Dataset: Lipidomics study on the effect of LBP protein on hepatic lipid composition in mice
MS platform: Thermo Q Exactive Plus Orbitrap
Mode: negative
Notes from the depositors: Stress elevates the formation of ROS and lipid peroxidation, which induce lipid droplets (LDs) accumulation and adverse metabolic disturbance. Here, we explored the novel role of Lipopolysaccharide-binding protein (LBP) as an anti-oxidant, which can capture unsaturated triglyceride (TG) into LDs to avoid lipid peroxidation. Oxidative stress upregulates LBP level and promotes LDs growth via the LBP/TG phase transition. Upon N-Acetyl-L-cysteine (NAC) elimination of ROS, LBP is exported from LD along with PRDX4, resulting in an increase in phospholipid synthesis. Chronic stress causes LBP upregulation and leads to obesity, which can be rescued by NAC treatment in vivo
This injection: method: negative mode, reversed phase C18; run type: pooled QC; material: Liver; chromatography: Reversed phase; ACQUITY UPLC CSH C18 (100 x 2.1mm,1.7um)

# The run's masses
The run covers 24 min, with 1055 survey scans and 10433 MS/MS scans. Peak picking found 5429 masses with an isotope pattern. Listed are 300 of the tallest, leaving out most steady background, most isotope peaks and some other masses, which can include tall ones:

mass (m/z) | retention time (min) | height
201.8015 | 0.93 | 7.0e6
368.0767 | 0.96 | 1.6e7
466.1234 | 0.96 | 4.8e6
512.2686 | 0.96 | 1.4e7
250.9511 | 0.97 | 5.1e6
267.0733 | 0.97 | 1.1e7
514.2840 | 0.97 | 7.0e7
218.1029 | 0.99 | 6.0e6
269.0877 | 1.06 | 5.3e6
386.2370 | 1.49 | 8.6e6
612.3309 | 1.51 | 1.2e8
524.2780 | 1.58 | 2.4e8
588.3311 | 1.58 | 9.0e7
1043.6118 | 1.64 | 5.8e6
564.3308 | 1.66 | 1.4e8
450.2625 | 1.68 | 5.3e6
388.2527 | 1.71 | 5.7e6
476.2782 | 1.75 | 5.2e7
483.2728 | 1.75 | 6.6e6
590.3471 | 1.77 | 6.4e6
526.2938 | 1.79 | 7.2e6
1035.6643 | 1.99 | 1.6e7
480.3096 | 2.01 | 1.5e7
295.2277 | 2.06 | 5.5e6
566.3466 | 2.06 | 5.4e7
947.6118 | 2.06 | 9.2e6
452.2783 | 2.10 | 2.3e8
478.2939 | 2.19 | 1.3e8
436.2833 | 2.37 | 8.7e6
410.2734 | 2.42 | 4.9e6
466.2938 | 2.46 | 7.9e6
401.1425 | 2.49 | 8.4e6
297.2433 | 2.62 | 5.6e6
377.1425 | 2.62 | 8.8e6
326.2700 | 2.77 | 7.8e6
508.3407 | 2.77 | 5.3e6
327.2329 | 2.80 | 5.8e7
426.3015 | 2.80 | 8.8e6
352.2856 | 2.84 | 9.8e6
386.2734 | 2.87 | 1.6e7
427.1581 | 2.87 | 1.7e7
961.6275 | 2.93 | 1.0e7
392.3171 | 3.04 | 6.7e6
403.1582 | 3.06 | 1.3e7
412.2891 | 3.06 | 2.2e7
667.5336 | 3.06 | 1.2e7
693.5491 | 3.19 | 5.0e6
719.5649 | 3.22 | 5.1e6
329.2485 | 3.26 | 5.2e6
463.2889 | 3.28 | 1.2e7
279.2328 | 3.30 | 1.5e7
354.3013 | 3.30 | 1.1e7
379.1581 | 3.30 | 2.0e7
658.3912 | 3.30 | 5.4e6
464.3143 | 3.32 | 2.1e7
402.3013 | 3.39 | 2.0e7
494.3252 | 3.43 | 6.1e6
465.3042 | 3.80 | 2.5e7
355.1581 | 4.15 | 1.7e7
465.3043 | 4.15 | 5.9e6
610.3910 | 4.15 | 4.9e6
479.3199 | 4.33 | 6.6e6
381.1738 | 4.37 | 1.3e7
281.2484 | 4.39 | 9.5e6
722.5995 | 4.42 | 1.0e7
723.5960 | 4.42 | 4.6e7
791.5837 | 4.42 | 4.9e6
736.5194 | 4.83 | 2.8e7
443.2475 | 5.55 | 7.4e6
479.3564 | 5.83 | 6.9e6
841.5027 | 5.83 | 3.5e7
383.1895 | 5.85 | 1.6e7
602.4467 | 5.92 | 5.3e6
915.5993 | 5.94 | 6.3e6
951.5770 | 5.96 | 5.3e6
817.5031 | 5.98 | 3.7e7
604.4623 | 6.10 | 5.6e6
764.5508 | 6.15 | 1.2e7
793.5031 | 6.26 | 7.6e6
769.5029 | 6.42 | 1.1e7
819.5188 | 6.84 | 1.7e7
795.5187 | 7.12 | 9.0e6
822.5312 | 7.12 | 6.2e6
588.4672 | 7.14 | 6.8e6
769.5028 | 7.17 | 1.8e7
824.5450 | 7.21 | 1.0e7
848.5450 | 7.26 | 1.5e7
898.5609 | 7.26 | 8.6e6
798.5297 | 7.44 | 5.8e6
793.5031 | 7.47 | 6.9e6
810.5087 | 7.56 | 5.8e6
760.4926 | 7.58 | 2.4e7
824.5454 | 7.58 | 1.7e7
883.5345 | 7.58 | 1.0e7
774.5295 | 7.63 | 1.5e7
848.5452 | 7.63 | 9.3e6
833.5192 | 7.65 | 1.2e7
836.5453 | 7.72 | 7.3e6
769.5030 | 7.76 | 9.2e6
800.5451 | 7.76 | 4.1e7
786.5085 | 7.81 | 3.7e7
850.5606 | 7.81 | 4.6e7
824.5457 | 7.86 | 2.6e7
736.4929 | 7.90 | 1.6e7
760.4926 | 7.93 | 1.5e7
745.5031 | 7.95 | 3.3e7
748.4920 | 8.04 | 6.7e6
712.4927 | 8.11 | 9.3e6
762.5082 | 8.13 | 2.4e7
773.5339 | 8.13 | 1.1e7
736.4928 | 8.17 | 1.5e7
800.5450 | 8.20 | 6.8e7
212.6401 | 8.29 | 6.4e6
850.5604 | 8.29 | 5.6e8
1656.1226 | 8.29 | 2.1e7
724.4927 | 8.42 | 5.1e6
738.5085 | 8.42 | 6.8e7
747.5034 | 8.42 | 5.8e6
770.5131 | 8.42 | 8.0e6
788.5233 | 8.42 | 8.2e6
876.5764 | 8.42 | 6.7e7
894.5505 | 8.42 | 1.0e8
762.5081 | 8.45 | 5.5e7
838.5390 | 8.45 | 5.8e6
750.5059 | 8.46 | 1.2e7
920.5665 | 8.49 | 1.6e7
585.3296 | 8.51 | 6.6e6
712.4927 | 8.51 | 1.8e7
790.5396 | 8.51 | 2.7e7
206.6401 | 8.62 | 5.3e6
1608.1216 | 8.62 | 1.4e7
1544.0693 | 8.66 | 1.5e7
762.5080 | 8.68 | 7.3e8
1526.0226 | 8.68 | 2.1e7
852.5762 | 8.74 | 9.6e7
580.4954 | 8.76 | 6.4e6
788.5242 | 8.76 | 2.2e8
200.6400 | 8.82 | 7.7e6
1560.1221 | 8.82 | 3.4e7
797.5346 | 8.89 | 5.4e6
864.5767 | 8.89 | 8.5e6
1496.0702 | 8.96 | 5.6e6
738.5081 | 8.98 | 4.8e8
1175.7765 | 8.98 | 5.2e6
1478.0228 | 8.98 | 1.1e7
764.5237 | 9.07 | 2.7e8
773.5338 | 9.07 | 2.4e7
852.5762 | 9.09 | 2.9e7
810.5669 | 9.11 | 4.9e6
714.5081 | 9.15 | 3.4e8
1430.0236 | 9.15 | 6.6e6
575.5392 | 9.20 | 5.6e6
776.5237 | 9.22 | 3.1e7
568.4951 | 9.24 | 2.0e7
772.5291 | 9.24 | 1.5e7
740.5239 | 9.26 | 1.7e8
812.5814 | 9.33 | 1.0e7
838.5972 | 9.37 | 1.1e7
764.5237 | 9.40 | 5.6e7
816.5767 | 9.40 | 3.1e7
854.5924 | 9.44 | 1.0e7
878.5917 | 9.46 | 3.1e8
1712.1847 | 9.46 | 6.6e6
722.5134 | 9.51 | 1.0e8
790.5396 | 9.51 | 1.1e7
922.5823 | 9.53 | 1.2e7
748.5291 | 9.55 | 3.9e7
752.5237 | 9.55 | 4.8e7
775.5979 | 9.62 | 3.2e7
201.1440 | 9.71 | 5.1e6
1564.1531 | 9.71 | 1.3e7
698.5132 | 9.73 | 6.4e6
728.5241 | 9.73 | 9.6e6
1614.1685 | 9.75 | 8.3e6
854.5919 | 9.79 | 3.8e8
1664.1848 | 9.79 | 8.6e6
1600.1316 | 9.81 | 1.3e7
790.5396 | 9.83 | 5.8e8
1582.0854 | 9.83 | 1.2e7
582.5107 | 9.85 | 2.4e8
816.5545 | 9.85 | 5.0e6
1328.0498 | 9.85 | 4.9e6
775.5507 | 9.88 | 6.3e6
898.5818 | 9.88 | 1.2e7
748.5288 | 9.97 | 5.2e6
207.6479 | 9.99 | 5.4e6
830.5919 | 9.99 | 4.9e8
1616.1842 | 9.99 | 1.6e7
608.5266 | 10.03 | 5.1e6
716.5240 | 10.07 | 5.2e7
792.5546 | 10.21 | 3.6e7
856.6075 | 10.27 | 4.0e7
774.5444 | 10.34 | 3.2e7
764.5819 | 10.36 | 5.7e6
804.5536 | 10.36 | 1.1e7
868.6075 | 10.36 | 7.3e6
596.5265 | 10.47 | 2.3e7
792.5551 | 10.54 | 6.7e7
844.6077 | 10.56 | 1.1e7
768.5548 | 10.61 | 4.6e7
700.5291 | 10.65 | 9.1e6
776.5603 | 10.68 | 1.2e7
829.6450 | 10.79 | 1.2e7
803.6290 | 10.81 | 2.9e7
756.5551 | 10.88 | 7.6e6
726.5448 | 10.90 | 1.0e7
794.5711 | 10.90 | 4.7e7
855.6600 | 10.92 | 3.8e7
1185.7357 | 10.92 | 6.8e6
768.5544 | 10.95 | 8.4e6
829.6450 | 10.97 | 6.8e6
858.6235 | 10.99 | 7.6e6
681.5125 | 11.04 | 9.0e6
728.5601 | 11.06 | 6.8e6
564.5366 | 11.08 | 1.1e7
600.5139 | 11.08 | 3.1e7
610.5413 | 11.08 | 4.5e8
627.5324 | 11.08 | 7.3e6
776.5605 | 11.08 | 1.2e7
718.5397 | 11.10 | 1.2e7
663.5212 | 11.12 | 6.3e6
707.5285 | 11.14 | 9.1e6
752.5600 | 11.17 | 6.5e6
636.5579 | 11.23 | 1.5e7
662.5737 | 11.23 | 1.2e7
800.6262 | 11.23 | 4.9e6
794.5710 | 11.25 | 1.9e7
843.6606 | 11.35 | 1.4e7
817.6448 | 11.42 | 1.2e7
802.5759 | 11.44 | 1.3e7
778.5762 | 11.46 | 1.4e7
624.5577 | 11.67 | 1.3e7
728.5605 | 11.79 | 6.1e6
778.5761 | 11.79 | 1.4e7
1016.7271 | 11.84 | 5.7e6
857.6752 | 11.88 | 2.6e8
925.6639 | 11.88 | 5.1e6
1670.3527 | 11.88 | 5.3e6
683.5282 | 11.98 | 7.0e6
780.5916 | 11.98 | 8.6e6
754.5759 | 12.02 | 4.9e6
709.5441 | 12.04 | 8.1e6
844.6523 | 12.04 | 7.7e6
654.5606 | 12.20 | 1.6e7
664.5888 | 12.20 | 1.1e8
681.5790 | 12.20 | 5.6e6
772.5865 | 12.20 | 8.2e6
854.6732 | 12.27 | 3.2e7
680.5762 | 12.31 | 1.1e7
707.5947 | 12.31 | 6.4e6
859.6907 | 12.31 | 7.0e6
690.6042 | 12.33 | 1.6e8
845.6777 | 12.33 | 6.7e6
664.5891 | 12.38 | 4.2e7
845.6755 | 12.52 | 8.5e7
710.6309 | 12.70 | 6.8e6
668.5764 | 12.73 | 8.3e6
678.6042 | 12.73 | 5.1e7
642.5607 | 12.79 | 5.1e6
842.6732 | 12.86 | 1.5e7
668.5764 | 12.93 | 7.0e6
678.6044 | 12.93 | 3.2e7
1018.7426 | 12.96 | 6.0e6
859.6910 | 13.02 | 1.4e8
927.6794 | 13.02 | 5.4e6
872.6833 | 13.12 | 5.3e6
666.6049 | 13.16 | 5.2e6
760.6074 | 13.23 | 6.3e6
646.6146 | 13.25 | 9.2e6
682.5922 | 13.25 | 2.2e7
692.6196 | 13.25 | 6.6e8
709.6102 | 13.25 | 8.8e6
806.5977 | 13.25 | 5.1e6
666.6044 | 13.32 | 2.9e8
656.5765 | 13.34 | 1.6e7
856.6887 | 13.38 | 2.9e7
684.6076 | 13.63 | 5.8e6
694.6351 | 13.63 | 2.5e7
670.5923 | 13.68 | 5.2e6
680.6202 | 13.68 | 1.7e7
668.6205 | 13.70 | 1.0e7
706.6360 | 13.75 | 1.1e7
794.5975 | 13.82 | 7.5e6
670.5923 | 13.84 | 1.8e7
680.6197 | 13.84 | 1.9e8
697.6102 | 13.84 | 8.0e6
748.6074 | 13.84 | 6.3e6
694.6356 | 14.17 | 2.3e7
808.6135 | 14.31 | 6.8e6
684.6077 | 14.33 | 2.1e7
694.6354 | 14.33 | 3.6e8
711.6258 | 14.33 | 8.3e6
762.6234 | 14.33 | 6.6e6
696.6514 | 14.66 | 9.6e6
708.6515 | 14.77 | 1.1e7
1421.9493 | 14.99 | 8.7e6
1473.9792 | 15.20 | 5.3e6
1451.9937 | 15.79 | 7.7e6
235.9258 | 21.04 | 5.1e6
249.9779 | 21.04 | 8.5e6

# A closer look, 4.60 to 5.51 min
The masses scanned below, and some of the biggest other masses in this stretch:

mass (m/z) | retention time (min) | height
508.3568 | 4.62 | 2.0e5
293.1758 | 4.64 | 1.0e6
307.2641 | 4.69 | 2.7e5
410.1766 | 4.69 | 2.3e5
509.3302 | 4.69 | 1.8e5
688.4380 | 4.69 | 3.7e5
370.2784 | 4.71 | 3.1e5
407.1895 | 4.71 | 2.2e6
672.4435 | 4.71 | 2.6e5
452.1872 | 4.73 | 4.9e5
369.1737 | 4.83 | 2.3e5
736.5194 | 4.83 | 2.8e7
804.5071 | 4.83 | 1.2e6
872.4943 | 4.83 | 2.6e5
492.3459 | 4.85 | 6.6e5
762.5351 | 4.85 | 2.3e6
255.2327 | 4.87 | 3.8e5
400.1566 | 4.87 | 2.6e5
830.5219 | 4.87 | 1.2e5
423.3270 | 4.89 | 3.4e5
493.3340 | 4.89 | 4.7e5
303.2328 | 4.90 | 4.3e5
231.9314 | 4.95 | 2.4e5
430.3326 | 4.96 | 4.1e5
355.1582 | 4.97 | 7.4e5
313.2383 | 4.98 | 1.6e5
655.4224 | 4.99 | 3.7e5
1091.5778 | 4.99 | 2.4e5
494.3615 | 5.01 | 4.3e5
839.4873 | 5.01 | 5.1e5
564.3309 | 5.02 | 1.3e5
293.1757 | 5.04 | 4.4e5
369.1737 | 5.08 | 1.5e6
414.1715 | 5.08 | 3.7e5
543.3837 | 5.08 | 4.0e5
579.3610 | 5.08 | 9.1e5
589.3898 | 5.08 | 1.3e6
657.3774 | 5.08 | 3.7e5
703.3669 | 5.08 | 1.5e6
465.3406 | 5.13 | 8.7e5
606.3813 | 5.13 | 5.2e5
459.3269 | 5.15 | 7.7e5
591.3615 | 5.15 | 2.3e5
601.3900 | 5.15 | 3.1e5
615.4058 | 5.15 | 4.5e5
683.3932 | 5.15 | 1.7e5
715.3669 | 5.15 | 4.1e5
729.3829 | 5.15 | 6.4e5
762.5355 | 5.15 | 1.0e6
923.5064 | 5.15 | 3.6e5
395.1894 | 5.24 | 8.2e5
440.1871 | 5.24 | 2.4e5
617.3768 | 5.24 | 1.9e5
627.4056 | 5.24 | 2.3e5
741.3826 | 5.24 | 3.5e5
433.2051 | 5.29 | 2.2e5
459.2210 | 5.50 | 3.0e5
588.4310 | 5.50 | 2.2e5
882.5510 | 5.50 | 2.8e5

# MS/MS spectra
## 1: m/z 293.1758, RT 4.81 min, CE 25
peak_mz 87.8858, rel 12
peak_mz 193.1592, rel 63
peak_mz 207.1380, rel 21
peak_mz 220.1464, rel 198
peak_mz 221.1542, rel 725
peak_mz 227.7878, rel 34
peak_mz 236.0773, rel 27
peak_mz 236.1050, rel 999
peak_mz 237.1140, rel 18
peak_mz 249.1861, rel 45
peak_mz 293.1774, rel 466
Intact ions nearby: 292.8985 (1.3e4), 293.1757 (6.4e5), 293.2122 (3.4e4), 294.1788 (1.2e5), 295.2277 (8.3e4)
Fragment formulas: 221.1542 C14H21O2-, 193.1592 C13H21O-. Composition C17H25O4-; not identified further. (p = 1.00)

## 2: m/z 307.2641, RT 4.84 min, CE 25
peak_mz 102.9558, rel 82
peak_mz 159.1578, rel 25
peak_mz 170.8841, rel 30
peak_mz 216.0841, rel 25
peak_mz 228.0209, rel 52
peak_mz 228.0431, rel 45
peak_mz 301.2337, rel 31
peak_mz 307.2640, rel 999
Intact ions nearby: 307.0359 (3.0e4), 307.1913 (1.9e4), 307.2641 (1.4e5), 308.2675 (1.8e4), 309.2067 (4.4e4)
Ion formula probably C20H35O2-. This scan alone may not settle the call.

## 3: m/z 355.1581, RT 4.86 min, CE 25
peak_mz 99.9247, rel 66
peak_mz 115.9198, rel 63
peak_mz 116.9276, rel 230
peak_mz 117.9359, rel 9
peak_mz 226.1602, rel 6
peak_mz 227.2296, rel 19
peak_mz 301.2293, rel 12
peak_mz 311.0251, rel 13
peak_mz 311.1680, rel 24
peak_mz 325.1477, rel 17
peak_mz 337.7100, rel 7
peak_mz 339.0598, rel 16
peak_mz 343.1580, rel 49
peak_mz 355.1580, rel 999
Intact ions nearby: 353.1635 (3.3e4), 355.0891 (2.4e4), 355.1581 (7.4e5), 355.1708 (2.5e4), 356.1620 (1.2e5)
Reads as iron adduct ion (FeC17H31O4-). (p = 0.54)

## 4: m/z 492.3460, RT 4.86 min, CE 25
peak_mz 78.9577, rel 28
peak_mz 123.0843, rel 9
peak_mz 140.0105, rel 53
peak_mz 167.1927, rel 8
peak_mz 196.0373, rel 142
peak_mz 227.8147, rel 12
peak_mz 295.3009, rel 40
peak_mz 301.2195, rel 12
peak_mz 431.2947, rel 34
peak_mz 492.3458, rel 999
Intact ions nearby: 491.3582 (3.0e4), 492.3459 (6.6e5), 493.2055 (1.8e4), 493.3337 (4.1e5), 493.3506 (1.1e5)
Composition C25H51NO6P-; not identified further. (p = 0.98) Class: Glycerophospholipids. This scan alone may not settle the call.

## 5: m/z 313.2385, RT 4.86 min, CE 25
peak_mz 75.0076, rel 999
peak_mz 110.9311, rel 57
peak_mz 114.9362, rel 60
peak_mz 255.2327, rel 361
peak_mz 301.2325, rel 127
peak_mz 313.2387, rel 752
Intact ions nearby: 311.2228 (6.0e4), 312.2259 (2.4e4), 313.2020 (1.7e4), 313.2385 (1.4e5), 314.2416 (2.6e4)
Ion formula probably C18H33O4-.

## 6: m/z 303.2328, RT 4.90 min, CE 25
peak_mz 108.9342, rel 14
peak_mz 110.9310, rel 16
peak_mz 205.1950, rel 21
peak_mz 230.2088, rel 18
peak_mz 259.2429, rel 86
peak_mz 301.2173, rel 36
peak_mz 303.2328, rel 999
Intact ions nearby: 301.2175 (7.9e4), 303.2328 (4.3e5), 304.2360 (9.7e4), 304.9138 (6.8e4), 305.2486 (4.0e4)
Lipid FA 20:4 (C20H32O2, [M-H]-); chains and positions are not fixed.

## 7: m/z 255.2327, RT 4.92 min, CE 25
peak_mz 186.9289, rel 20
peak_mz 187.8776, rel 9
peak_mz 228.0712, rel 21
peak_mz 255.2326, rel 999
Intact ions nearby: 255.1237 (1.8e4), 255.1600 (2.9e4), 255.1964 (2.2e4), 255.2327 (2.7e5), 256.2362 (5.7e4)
Reads as inorganic or metal-containing ion. This scan alone may not settle the call. (p = 0.78)

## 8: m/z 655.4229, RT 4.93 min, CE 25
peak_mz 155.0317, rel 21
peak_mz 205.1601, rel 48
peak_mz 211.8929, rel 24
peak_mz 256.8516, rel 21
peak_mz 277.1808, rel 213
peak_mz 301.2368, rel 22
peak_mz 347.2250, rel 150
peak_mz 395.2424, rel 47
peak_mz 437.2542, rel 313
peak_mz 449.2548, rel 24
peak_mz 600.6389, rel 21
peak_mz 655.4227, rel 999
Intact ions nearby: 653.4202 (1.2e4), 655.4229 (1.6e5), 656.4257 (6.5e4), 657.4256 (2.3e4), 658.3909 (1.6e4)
Assigned ions: 449.2548 C25H37O7-, 437.2542 C24H37O7-, 395.2424 C22H35O6-, 277.1808 C17H25O3-, 205.1601 C14H21O-. Tentatively CC(C)(C)c1cc(CCC(=O)OCC(CO)(CO)COC(=O)CCc2cc(C(C)(C)C)c(O)c(C(C)(C)C)c2)cc(C(C)(C)C)c1O or a related isomer (C39H60O8, [M-H]-). (p = 0.53). Class: Benzene and substituted derivatives.
Candidates for C39H60O8 [M-H]-, with the chance of each:
- 0.38 CC(C)(C)c1cc(CCC(=O)OCC(CO)(CO)COC(=O)CCc2cc(C(C)(C)C)c(O)c(C(C)(C)C)c2)cc(C(C)(C)C)c1O
- 0.62 none of these

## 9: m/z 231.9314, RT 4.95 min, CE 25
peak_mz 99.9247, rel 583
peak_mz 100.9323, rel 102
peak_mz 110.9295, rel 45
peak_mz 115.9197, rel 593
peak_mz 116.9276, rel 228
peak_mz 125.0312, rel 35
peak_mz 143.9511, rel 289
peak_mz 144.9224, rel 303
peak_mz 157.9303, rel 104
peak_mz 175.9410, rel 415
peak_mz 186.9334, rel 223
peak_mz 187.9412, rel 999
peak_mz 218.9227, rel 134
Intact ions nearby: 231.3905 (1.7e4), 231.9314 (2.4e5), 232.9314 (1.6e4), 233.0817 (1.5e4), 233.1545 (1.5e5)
Reads as inorganic or metal-containing ion. (p = 0.80)

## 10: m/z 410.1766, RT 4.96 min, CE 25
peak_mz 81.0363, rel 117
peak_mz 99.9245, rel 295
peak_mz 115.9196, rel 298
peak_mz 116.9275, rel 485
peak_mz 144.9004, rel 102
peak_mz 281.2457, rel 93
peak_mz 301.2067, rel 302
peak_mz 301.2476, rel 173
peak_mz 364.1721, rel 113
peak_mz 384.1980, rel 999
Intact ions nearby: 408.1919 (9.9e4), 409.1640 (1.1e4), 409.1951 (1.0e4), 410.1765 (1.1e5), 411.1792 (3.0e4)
Reads as iron adduct ion (FeC17H37NO4Cl-). (p = 0.70)

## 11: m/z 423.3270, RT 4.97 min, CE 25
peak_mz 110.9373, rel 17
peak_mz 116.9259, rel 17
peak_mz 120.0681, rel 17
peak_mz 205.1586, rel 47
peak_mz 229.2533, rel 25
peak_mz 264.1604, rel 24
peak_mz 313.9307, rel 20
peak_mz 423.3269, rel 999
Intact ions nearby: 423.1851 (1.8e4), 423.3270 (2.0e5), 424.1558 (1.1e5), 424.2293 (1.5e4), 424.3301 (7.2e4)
Likely formula C29H44O2 ([M-H]-, ion C29H43O2-).

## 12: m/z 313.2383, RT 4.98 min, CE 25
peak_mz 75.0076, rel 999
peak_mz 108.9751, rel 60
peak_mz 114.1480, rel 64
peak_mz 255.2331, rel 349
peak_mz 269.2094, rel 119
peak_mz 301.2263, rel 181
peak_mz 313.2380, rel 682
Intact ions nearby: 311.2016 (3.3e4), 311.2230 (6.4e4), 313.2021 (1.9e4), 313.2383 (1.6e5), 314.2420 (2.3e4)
Ion formula probably C18H33O4-. This scan alone may not settle the call.

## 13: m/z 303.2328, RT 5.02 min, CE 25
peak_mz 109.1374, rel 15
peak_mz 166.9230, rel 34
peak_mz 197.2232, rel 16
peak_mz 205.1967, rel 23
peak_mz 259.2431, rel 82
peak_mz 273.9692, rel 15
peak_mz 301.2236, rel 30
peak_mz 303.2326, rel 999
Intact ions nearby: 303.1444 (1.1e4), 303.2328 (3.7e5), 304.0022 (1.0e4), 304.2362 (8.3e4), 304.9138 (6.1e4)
Ion formula probably C20H31O2-. This scan alone may not settle the call.

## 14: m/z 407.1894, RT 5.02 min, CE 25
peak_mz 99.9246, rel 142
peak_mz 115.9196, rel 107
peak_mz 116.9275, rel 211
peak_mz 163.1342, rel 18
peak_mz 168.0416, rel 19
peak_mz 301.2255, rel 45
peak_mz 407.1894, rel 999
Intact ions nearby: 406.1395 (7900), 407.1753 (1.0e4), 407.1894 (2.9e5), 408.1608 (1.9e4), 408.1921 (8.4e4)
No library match. No confident formula.

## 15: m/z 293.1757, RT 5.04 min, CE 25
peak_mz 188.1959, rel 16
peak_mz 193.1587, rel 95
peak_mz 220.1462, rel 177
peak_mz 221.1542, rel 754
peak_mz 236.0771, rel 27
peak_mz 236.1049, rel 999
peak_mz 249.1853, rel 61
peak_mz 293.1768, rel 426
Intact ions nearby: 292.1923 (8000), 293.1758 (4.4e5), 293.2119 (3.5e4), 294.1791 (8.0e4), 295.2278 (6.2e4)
Assigned ions: 249.1853 C16H25O2-, 221.1542 C14H21O2-, 193.1587 C13H21O-. Composition C17H25O4-; not identified further. (p = 1.00)

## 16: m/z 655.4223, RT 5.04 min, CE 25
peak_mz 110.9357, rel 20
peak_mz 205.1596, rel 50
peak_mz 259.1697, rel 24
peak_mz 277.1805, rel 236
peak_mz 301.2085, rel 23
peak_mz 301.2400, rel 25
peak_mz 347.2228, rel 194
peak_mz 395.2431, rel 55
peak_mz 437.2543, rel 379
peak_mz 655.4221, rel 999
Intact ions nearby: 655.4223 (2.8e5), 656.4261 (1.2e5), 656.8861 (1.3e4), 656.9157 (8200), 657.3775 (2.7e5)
Assigned product ions: 437.2543 C24H37O7-, 277.1805 C17H25O3-. Tentatively CC(C)(C)c1cc(CCC(=O)OCC(CO)(CO)COC(=O)CCc2cc(C(C)(C)C)c(O)c(C(C)(C)C)c2)cc(C(C)(C)C)c1O or a related isomer (C39H60O8, [M-H]-). (p = 0.53). Class: Benzene and substituted derivatives.
Candidates for C39H60O8 [M-H]-, with the chance of each:
- 0.38 CC(C)(C)c1cc(CCC(=O)OCC(CO)(CO)COC(=O)CCc2cc(C(C)(C)C)c(O)c(C(C)(C)C)c2)cc(C(C)(C)C)c1O
- 0.62 none of these

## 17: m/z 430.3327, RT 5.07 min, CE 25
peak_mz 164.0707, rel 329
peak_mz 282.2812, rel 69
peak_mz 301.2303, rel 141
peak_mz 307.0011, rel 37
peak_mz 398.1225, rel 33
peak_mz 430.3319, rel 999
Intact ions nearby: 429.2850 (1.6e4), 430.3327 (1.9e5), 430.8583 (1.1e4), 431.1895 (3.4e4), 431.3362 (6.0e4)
Ion formula probably C27H44NO3-. This scan alone may not settle the call. (p = 0.86).
Candidates for C27H45NO3 [M-H]-, with the chance of each:
- 0.30 N-Stearoyl phenylalanine, CCCCCCCCCCCCCCCCCC(=O)NC(Cc1ccccc1)C(=O)O
- 0.70 none of these

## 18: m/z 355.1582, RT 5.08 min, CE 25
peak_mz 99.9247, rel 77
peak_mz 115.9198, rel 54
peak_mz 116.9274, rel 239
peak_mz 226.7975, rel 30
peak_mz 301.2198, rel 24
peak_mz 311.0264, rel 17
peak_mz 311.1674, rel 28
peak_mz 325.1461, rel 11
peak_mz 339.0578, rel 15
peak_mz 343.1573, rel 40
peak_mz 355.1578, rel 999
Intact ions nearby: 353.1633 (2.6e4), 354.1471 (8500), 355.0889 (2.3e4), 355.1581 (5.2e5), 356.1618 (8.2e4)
Reads as iron adduct ion (FeC17H31O4-). (p = 0.54)

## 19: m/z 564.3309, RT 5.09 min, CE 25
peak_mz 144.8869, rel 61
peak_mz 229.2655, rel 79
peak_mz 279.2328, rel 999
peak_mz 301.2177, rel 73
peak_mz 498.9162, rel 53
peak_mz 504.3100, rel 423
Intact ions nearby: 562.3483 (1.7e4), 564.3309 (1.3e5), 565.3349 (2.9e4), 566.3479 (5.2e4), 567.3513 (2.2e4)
Peaks explained: 504.3100 C25H47NO7P-, 279.2328 C18H31O2-. Lipid: LPC 18:2 (C26H50NO7P, [M+HCOO]-). The chain is known only by its carbons and double bonds.

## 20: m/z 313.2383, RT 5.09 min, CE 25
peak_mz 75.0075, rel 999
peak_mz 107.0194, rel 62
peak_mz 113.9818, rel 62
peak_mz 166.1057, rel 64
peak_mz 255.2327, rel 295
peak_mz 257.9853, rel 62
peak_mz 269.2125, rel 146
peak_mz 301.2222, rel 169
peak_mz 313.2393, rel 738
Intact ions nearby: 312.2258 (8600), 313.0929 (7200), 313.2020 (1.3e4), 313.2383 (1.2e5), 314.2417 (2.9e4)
Fragment formulas: 269.2125 C16H29O3-, 255.2327 C16H31O2-. Likely formula C18H34O4 ([M-H]-, ion C18H33O4-).

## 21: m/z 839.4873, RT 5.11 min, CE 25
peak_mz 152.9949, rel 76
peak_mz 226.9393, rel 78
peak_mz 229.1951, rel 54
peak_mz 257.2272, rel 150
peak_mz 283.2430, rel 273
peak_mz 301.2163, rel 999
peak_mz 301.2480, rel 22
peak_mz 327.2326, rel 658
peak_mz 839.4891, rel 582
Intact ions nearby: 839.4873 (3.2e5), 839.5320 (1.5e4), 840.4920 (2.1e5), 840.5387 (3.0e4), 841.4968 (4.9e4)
Fragments: 327.2326 C22H31O2-, 301.2163 C20H29O2-, 283.2430 C21H31-, 257.2272 C19H29-, 229.1951 C17H25-, 152.9949 C3H6O5P-. phosphatidylglycerol (or its isomer BMP); PG 20:5_22:6; C48H73O10P; [M-H]-.

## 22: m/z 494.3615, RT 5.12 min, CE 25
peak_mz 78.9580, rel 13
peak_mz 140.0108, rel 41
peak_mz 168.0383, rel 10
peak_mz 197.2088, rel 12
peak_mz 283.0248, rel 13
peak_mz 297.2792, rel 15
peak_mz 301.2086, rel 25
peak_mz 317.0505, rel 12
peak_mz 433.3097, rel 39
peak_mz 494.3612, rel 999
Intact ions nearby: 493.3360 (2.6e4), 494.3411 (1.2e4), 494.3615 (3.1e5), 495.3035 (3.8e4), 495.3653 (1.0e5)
Ion formula probably C25H53NO6P-. This scan alone may not settle the call. (p = 0.69)

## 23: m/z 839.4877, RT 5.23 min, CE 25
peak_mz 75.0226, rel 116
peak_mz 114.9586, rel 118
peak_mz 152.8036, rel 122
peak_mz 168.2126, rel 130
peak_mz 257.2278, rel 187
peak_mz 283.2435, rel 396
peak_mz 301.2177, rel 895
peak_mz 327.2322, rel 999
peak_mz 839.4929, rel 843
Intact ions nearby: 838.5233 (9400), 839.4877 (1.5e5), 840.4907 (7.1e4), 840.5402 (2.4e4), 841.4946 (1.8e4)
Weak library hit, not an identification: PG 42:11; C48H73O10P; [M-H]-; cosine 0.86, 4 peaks. No confident formula.

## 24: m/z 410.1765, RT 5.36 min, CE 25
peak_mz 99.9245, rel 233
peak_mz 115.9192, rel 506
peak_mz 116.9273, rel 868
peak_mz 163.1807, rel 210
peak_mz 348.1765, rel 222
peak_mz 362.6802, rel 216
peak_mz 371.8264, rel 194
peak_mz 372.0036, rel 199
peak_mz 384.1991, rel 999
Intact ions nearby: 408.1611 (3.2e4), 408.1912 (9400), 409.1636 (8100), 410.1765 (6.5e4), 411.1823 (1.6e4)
Reads as iron adduct ion (FeC17H37NO4Cl-). (p = 0.70)

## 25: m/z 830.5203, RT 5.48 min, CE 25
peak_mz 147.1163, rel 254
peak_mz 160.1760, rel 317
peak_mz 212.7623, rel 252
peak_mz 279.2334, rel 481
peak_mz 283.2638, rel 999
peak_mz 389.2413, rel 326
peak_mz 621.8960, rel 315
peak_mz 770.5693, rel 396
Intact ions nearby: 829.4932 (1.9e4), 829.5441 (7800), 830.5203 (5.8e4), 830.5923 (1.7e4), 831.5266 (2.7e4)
A weak lead: PS 35:3, C41H74NO10P, [M+CH3COO]-. This scan alone may not settle the call. (p = 0.67)

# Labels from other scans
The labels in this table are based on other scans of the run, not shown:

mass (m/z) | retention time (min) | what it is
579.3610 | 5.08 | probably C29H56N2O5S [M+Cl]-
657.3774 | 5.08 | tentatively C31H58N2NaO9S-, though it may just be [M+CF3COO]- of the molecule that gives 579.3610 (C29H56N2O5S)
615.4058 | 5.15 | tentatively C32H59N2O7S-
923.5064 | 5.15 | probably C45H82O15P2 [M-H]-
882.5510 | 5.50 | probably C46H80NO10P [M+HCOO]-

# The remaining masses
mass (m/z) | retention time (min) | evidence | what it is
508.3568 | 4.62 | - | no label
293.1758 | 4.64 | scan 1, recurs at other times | C17H25O4- (perhaps background, or a peak's tail)
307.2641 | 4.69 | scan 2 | tentatively C20H35O2-
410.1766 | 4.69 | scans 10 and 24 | probably an iron adduct ion
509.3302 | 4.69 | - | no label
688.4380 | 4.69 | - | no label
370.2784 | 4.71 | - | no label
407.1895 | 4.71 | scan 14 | no label
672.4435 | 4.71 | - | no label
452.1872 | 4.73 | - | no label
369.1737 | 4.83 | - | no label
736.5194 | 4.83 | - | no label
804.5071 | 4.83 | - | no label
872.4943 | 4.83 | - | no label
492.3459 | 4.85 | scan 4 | probably C25H51NO6P-
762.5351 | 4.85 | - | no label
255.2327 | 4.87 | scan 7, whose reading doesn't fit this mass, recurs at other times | no label (perhaps background, or a peak's tail)
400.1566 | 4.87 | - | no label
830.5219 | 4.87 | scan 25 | tentatively PS 35:3, C41H74NO10P [M+CH3COO]-
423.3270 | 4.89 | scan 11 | probably C29H44O2 [M-H]-
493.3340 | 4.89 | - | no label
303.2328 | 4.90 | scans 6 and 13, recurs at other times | likely FA 20:4, C20H32O2 [M-H]- (perhaps background, or a peak's tail)
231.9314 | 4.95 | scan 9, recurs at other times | probably an inorganic or metal-containing ion (perhaps background, or a peak's tail)
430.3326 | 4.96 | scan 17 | tentatively C27H44NO3-
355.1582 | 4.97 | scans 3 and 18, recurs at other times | probably an iron adduct ion (perhaps background, or a peak's tail)
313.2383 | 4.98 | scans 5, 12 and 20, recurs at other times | probably C18H34O4 [M-H]- (perhaps background, or a peak's tail)
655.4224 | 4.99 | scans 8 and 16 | tentatively CC(C)(C)c1cc(CCC(=O)OCC(CO)(CO)COC(=O)CCc2cc(C(C)(C)C)c(O)c(C(C)(C)C)c2)cc(C(C)(C)C)c1O or an isomer, C39H60O8 [M-H]-, usually a lab contaminant
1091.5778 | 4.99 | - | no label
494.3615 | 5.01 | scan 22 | tentatively C25H53NO6P-
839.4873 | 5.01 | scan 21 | PG 20:5_22:6 or its isomer BMP, C48H73O10P [M-H]-
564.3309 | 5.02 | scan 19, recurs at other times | LPC 18:2, C26H50NO7P [M+HCOO]- (perhaps background, or a peak's tail)
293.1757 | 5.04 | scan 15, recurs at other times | C17H25O4- (perhaps background, or a peak's tail)
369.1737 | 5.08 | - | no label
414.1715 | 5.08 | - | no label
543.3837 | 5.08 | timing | probably [M-H]- of the molecule that gives 579.3610 (C29H56N2O5S)
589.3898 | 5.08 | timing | probably [M+HCOO]- of the molecule that gives 579.3610 (C29H56N2O5S)
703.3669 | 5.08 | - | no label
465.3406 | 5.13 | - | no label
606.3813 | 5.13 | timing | probably [M+NO3]- of the molecule that gives 579.3610 (C29H56N2O5S)
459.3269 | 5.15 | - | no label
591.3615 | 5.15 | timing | probably [M+Cl]- of the molecule that gives 615.4058 (tentatively C30H56N2O5S)
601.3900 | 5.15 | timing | probably [M+HCOO]- of the molecule that gives 615.4058 (tentatively C30H56N2O5S)
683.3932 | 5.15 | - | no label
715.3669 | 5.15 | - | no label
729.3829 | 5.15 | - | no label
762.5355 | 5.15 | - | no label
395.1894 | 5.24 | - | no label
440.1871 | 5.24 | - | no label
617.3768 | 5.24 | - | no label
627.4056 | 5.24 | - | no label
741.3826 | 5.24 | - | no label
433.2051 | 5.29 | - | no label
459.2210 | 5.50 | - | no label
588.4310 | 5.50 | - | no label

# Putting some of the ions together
- At 5.08 min, 4 masses probably come from one molecule, C29H56N2O5S: 579.3610 [M+Cl]-, 543.3837 [M-H]-, 589.3898 [M+HCOO]- and 606.3813 [M+NO3]-.
- At 5.15 min, 3 masses probably come from one molecule, C30H56N2O5S: 615.4058 [M+CH3COO]-, 601.3900 [M+HCOO]- and 591.3615 [M+Cl]-.